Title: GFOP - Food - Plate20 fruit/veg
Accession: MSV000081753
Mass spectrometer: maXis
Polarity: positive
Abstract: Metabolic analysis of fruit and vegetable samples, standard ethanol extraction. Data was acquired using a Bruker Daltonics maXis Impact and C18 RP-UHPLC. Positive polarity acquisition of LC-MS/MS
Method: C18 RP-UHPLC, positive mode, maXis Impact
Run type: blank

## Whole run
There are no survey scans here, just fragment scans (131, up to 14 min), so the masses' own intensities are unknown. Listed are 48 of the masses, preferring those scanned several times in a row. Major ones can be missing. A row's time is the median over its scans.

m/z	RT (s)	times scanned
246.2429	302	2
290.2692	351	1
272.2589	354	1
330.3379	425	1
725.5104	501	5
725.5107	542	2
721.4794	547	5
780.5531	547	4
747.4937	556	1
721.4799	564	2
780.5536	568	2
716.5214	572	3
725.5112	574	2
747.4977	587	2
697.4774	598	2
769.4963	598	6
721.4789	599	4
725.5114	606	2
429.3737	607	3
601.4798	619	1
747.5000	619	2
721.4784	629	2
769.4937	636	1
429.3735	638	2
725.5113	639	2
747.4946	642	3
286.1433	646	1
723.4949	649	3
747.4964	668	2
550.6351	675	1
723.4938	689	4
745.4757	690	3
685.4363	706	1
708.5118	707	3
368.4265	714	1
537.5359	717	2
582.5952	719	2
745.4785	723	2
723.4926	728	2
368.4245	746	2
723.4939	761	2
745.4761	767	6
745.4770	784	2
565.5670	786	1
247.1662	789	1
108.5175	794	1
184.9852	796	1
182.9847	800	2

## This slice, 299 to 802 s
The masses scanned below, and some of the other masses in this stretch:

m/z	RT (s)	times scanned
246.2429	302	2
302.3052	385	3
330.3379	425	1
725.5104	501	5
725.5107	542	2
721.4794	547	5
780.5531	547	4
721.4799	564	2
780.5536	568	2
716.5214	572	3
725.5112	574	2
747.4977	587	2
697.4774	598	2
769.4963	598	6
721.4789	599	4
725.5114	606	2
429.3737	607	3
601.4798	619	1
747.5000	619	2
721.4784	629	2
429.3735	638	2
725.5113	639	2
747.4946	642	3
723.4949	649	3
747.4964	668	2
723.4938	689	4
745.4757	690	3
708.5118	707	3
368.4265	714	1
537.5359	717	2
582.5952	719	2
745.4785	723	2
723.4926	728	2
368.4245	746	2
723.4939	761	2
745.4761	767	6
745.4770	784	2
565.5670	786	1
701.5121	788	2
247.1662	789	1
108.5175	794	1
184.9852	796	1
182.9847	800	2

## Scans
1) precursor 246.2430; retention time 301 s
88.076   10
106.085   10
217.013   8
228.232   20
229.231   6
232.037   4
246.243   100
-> Ion formula C14H32NO2+; adduct and structure open.
Annotated peaks:
  m/z 228.232 C14H30NO+ (H2O lost)
  m/z 246.243 precursor

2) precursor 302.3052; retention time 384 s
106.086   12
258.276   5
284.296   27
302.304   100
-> Ion formula C18H40NO2+; adduct and structure open.
Annotated peaks:
  m/z 284.296 C18H38NO+ (H2O lost)
  m/z 302.304 precursor

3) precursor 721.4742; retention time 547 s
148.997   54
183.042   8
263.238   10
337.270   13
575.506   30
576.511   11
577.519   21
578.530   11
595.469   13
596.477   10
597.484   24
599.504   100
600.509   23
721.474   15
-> [M+Na]+ of C39H71O8P: CCC=CCC=CCC=CCCCCCCCC(=O)OC(COC(=O)CCCCCCCCCCCCCCC)COP(=O)(O)OCC, or an isomer much like it.
Annotated peaks:
  m/z 263.238 C18H31O+
  m/z 337.270 C19H38NaO3+
  m/z 597.484 C37H66NaO4+
  m/z 599.504 C37H68NaO4+
Ranked candidates for C39H71O8P [M+Na]+:
  CCC=CCC=CCC=CCCCCCCCC(=O)OC(COC(=O)CCCCCCCCCCCCCCC)COP(=O)(O)OCC, p=43%
  CCCC=CCC=CCCCCCCCC(=O)OC(COC(=O)CCCCCCCC=CCCCCCCCC)COP(=O)(O)OCC, p=4%
  CCC=CCC=CCC=CCCCCCCCCCC(=O)OC(COC(=O)CCCCCCCCCCCCC)COP(=O)(O)OCC, p=3%
  something else, p=50%

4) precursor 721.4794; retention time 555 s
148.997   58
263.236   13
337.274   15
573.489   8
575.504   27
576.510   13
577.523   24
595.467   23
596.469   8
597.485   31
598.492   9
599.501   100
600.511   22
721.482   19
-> [M+Na]+ of C39H71O8P: CCC=CCC=CCC=CCCCCCCCC(=O)OC(COC(=O)CCCCCCCCCCCCCCC)COP(=O)(O)OCC, or an isomer much like it.
Annotated peaks:
  m/z 337.274 C21H37O3+
  m/z 577.523 C37H69O4+
  m/z 597.485 C37H66NaO4+
  m/z 599.501 C37H68NaO4+
  m/z 721.482 precursor
Ranked candidates for C39H71O8P [M+Na]+:
  CCC=CCC=CCC=CCCCCCCCC(=O)OC(COC(=O)CCCCCCCCCCCCCCC)COP(=O)(O)OCC, p=43%
  CCCC=CCC=CCCCCCCCC(=O)OC(COC(=O)CCCCCCCC=CCCCCCCCC)COP(=O)(O)OCC, p=4%
  CCC=CCC=CCC=CCCCCCCCCCC(=O)OC(COC(=O)CCCCCCCCCCCCC)COP(=O)(O)OCC, p=3%
  something else, p=50%

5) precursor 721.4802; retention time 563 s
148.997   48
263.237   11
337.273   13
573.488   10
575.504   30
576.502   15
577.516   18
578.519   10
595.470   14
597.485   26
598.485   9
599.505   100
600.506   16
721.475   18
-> [M+Na]+ of C39H71O8P: CCC=CCC=CCC=CCCCCCCCC(=O)OC(COC(=O)CCCCCCCCCCCCCCC)COP(=O)(O)OCC, or an isomer much like it. Class: Glycerophospholipids.
Annotated peaks:
  m/z 263.237 C18H31O+
  m/z 597.485 C37H66NaO4+
  m/z 599.505 C37H68NaO4+
  m/z 721.475 precursor
Ranked candidates for C39H71O8P [M+Na]+:
  CCC=CCC=CCC=CCCCCCCCC(=O)OC(COC(=O)CCCCCCCCCCCCCCC)COP(=O)(O)OCC, p=43%
  CCCC=CCC=CCCCCCCCC(=O)OC(COC(=O)CCCCCCCC=CCCCCCCCC)COP(=O)(O)OCC, p=4%
  CCC=CCC=CCC=CCCCCCCCCCC(=O)OC(COC(=O)CCCCCCCCCCCCC)COP(=O)(O)OCC, p=3%
  something else, p=50%

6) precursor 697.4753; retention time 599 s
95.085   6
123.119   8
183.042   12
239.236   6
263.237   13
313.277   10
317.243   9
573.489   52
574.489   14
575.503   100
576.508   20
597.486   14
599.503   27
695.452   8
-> Likely formula C39H69O8P ([M+H]+, ion C39H70O8P+). This scan alone may not settle the call.
Annotated peaks:
  m/z 95.085 C7H11+
  m/z 183.042 C5H12O5P+
  m/z 239.236 C16H31O+
  m/z 263.237 C18H31O+
  m/z 573.489 C37H65O4+
  m/z 597.486 C39H65O4+
  m/z 599.503 C39H67O4+ (H3PO4 lost)

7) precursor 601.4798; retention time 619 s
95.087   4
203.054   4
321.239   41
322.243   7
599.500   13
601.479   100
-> Best ion formula, uncertain: C36H66NaO5+.
Annotated peaks:
  m/z 95.087 C7H11+
  m/z 321.239 C18H34NaO3+
  m/z 601.479 precursor

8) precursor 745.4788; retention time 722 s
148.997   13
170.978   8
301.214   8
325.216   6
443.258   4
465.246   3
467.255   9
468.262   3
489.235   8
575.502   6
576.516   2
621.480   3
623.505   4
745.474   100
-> Best ion formula, uncertain: C41H71NaO8P+. This ion alone may not settle the call.
Annotated peaks:
  m/z 443.258 C23H40O6P+
  m/z 489.235 C25H39NaO6P+
  m/z 623.505 C39H68NaO4+
  m/z 745.474 precursor

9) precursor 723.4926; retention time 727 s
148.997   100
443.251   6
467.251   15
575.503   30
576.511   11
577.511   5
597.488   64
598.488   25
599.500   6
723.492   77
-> [M+Na]+ of C39H73O8P; a weak lead is CCCCCC=CCC=CCCCCCCCC(=O)OCC(COP(=O)(O)OCC)OC(=O)CCCCCCCCCCCCCCC or something close to it.
Annotated peaks:
  m/z 443.251 C21H41NaO6P+
  m/z 467.251 C23H41NaO6P+
  m/z 599.500 C37H68NaO4+
  m/z 723.492 precursor

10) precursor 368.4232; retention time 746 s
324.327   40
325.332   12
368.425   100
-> Best ion formula, uncertain: C25H54N+. This scan alone may not settle the call.

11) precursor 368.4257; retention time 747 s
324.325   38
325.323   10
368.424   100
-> Best ion formula, uncertain: C25H54N+. This scan alone may not settle the call.

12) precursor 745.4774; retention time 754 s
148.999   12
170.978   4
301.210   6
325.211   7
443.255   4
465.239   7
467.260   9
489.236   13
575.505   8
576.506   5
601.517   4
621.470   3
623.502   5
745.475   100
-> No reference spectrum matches. Tentative formulas, best first: C38H70N2O10P+, score 0.08.

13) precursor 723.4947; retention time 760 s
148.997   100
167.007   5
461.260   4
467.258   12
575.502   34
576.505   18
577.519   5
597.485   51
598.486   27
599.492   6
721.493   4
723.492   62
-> [M+Na]+ of C39H73O8P; a weak lead is CCCCCC=CCC=CCCCCCCCC(=O)OCC(COP(=O)(O)OCC)OC(=O)CCCCCCCCCCCCCCC or something close to it. Class: Glycerophospholipids.
Annotated peaks:
  m/z 167.007 C2H9NaO5P+
  m/z 461.260 C21H43NaO7P+
  m/z 723.492 precursor

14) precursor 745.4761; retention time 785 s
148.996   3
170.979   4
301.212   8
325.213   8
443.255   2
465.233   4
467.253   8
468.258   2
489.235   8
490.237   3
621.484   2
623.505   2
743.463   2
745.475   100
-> Best ion formula, uncertain: C41H71NaO8P+. This ion alone may not settle the call.
Annotated peaks:
  m/z 301.212 C18H30NaO2+
  m/z 489.235 C25H39NaO6P+
  m/z 621.484 C39H66NaO4+
  m/z 623.505 C39H68NaO4+
  m/z 745.475 precursor

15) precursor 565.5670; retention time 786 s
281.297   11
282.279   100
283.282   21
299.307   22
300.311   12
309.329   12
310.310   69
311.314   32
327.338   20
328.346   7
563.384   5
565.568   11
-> Likely N-[2-(hexadecanoylamino)ethyl]octadecanamide, CCCCCCCCCCCCCCCCCC(=O)NCCNC(=O)CCCCCCCCCCCCCCC or a close isomer (C36H72N2O2, [M+H]+). Class: Fatty Acyls.
Annotated peaks:
  m/z 281.297 C18H37N2+
  m/z 282.279 C18H36NO+
  m/z 299.307 C18H39N2O+
  m/z 310.310 C20H40NO+
  m/z 327.338 C20H43N2O+
  m/z 565.568 precursor

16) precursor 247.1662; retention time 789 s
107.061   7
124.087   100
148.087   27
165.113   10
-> Best ion formula, uncertain: C12H19N6+.
Annotated peaks:
  m/z 107.061 C6H7N2+
  m/z 124.087 C6H10N3+
  m/z 148.087 C8H10N3+ (C4H9N3 lost)
  m/z 165.113 C8H13N4+ (C4H6N2 lost)

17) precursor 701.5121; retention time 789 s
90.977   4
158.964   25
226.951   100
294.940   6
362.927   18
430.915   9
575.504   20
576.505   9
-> Ion formula C39H74O8P+; adduct and structure open. This scan alone may not settle the call. Some main peaks are unassigned, so the spectrum may be mixed.

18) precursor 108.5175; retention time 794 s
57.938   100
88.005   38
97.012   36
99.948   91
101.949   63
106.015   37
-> Reads as inorganic or metal-containing ion. This scan alone may not settle the call.

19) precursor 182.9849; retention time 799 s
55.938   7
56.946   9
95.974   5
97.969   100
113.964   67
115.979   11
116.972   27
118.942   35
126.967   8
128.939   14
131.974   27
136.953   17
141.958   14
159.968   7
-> Reads as inorganic or metal-containing ion.

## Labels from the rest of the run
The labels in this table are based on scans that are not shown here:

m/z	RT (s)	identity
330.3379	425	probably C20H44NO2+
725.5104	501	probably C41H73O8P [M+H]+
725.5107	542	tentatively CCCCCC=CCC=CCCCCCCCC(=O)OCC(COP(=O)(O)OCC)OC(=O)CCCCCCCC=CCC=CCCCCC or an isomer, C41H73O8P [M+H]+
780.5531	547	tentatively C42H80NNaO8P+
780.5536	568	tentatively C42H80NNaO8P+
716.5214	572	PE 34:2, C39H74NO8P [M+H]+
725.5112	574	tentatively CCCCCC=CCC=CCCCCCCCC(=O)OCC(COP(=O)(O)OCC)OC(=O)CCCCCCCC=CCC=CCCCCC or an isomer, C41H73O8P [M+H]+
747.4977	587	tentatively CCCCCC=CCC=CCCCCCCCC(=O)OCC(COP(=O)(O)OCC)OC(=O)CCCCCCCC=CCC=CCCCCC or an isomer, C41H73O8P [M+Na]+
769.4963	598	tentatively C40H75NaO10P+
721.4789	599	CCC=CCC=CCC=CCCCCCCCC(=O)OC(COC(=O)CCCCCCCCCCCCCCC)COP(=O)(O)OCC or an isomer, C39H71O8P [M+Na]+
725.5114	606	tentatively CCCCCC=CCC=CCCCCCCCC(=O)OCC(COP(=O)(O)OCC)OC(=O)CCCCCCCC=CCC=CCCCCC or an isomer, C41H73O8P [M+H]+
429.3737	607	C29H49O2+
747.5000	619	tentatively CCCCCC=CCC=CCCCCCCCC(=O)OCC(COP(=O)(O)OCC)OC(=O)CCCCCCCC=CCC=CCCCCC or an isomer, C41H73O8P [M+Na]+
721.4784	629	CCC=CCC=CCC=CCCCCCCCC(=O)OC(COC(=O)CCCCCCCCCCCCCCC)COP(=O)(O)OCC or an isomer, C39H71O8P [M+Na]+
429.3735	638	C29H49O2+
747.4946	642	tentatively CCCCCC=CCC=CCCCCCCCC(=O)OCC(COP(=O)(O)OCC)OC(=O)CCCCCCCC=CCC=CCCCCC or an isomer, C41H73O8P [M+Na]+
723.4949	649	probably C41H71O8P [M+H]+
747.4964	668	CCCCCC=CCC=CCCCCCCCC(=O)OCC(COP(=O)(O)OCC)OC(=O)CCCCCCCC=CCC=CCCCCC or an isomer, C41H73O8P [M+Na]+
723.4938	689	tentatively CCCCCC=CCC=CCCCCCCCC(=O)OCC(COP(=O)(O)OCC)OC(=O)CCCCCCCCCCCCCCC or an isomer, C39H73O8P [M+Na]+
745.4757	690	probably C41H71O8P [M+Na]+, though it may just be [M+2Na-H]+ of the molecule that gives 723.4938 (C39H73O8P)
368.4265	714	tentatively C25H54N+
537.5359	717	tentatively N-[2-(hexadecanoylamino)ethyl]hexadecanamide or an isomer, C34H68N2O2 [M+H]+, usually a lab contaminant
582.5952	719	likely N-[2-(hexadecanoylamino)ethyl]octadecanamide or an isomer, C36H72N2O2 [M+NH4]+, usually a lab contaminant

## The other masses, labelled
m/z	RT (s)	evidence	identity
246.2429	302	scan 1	C14H32NO2+
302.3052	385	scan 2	C18H40NO2+
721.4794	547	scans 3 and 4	CCC=CCC=CCC=CCCCCCCCC(=O)OC(COC(=O)CCCCCCCCCCCCCCC)COP(=O)(O)OCC or an isomer, C39H71O8P [M+Na]+
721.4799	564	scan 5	CCC=CCC=CCC=CCCCCCCCC(=O)OC(COC(=O)CCCCCCCCCCCCCCC)COP(=O)(O)OCC or an isomer, C39H71O8P [M+Na]+
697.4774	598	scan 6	probably C39H69O8P [M+H]+
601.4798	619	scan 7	tentatively C36H66NaO5+
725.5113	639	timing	probably [M+H]+ of the molecule that gives 747.4946 (C41H73O8P)
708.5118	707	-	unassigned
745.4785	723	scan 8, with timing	tentatively C41H71NaO8P+, though it may just be [M+2Na-H]+ of the molecule that gives 723.4926 (C39H73O8P)
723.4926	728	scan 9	tentatively CCCCCC=CCC=CCCCCCCCC(=O)OCC(COP(=O)(O)OCC)OC(=O)CCCCCCCCCCCCCCC or an isomer, C39H73O8P [M+Na]+
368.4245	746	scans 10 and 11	tentatively C25H54N+
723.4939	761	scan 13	tentatively CCCCCC=CCC=CCCCCCCCC(=O)OCC(COP(=O)(O)OCC)OC(=O)CCCCCCCCCCCCCCC or an isomer, C39H73O8P [M+Na]+
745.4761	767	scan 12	unassigned
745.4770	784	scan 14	tentatively C41H71NaO8P+
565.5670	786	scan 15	likely N-[2-(hexadecanoylamino)ethyl]octadecanamide or an isomer, C36H72N2O2 [M+H]+, usually a lab contaminant
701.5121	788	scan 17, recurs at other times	probably C39H74O8P+ (the spectrum may be mixed) (perhaps background, or a peak's tail)
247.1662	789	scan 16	tentatively C12H19N6+
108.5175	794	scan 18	probably an inorganic or metal-containing ion
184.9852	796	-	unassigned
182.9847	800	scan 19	probably an inorganic or metal-containing ion

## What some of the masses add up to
- At 642 s, 2 masses probably come from one molecule, tentatively CCCCCC=CCC=CCCCCCCCC(=O)OCC(COP(=O)(O)OCC)OC(=O)CCCCCCCC=CCC=CCCCCC or an isomer (C41H73O8P): 747.4946 [M+Na]+ and 725.5113 [M+H]+.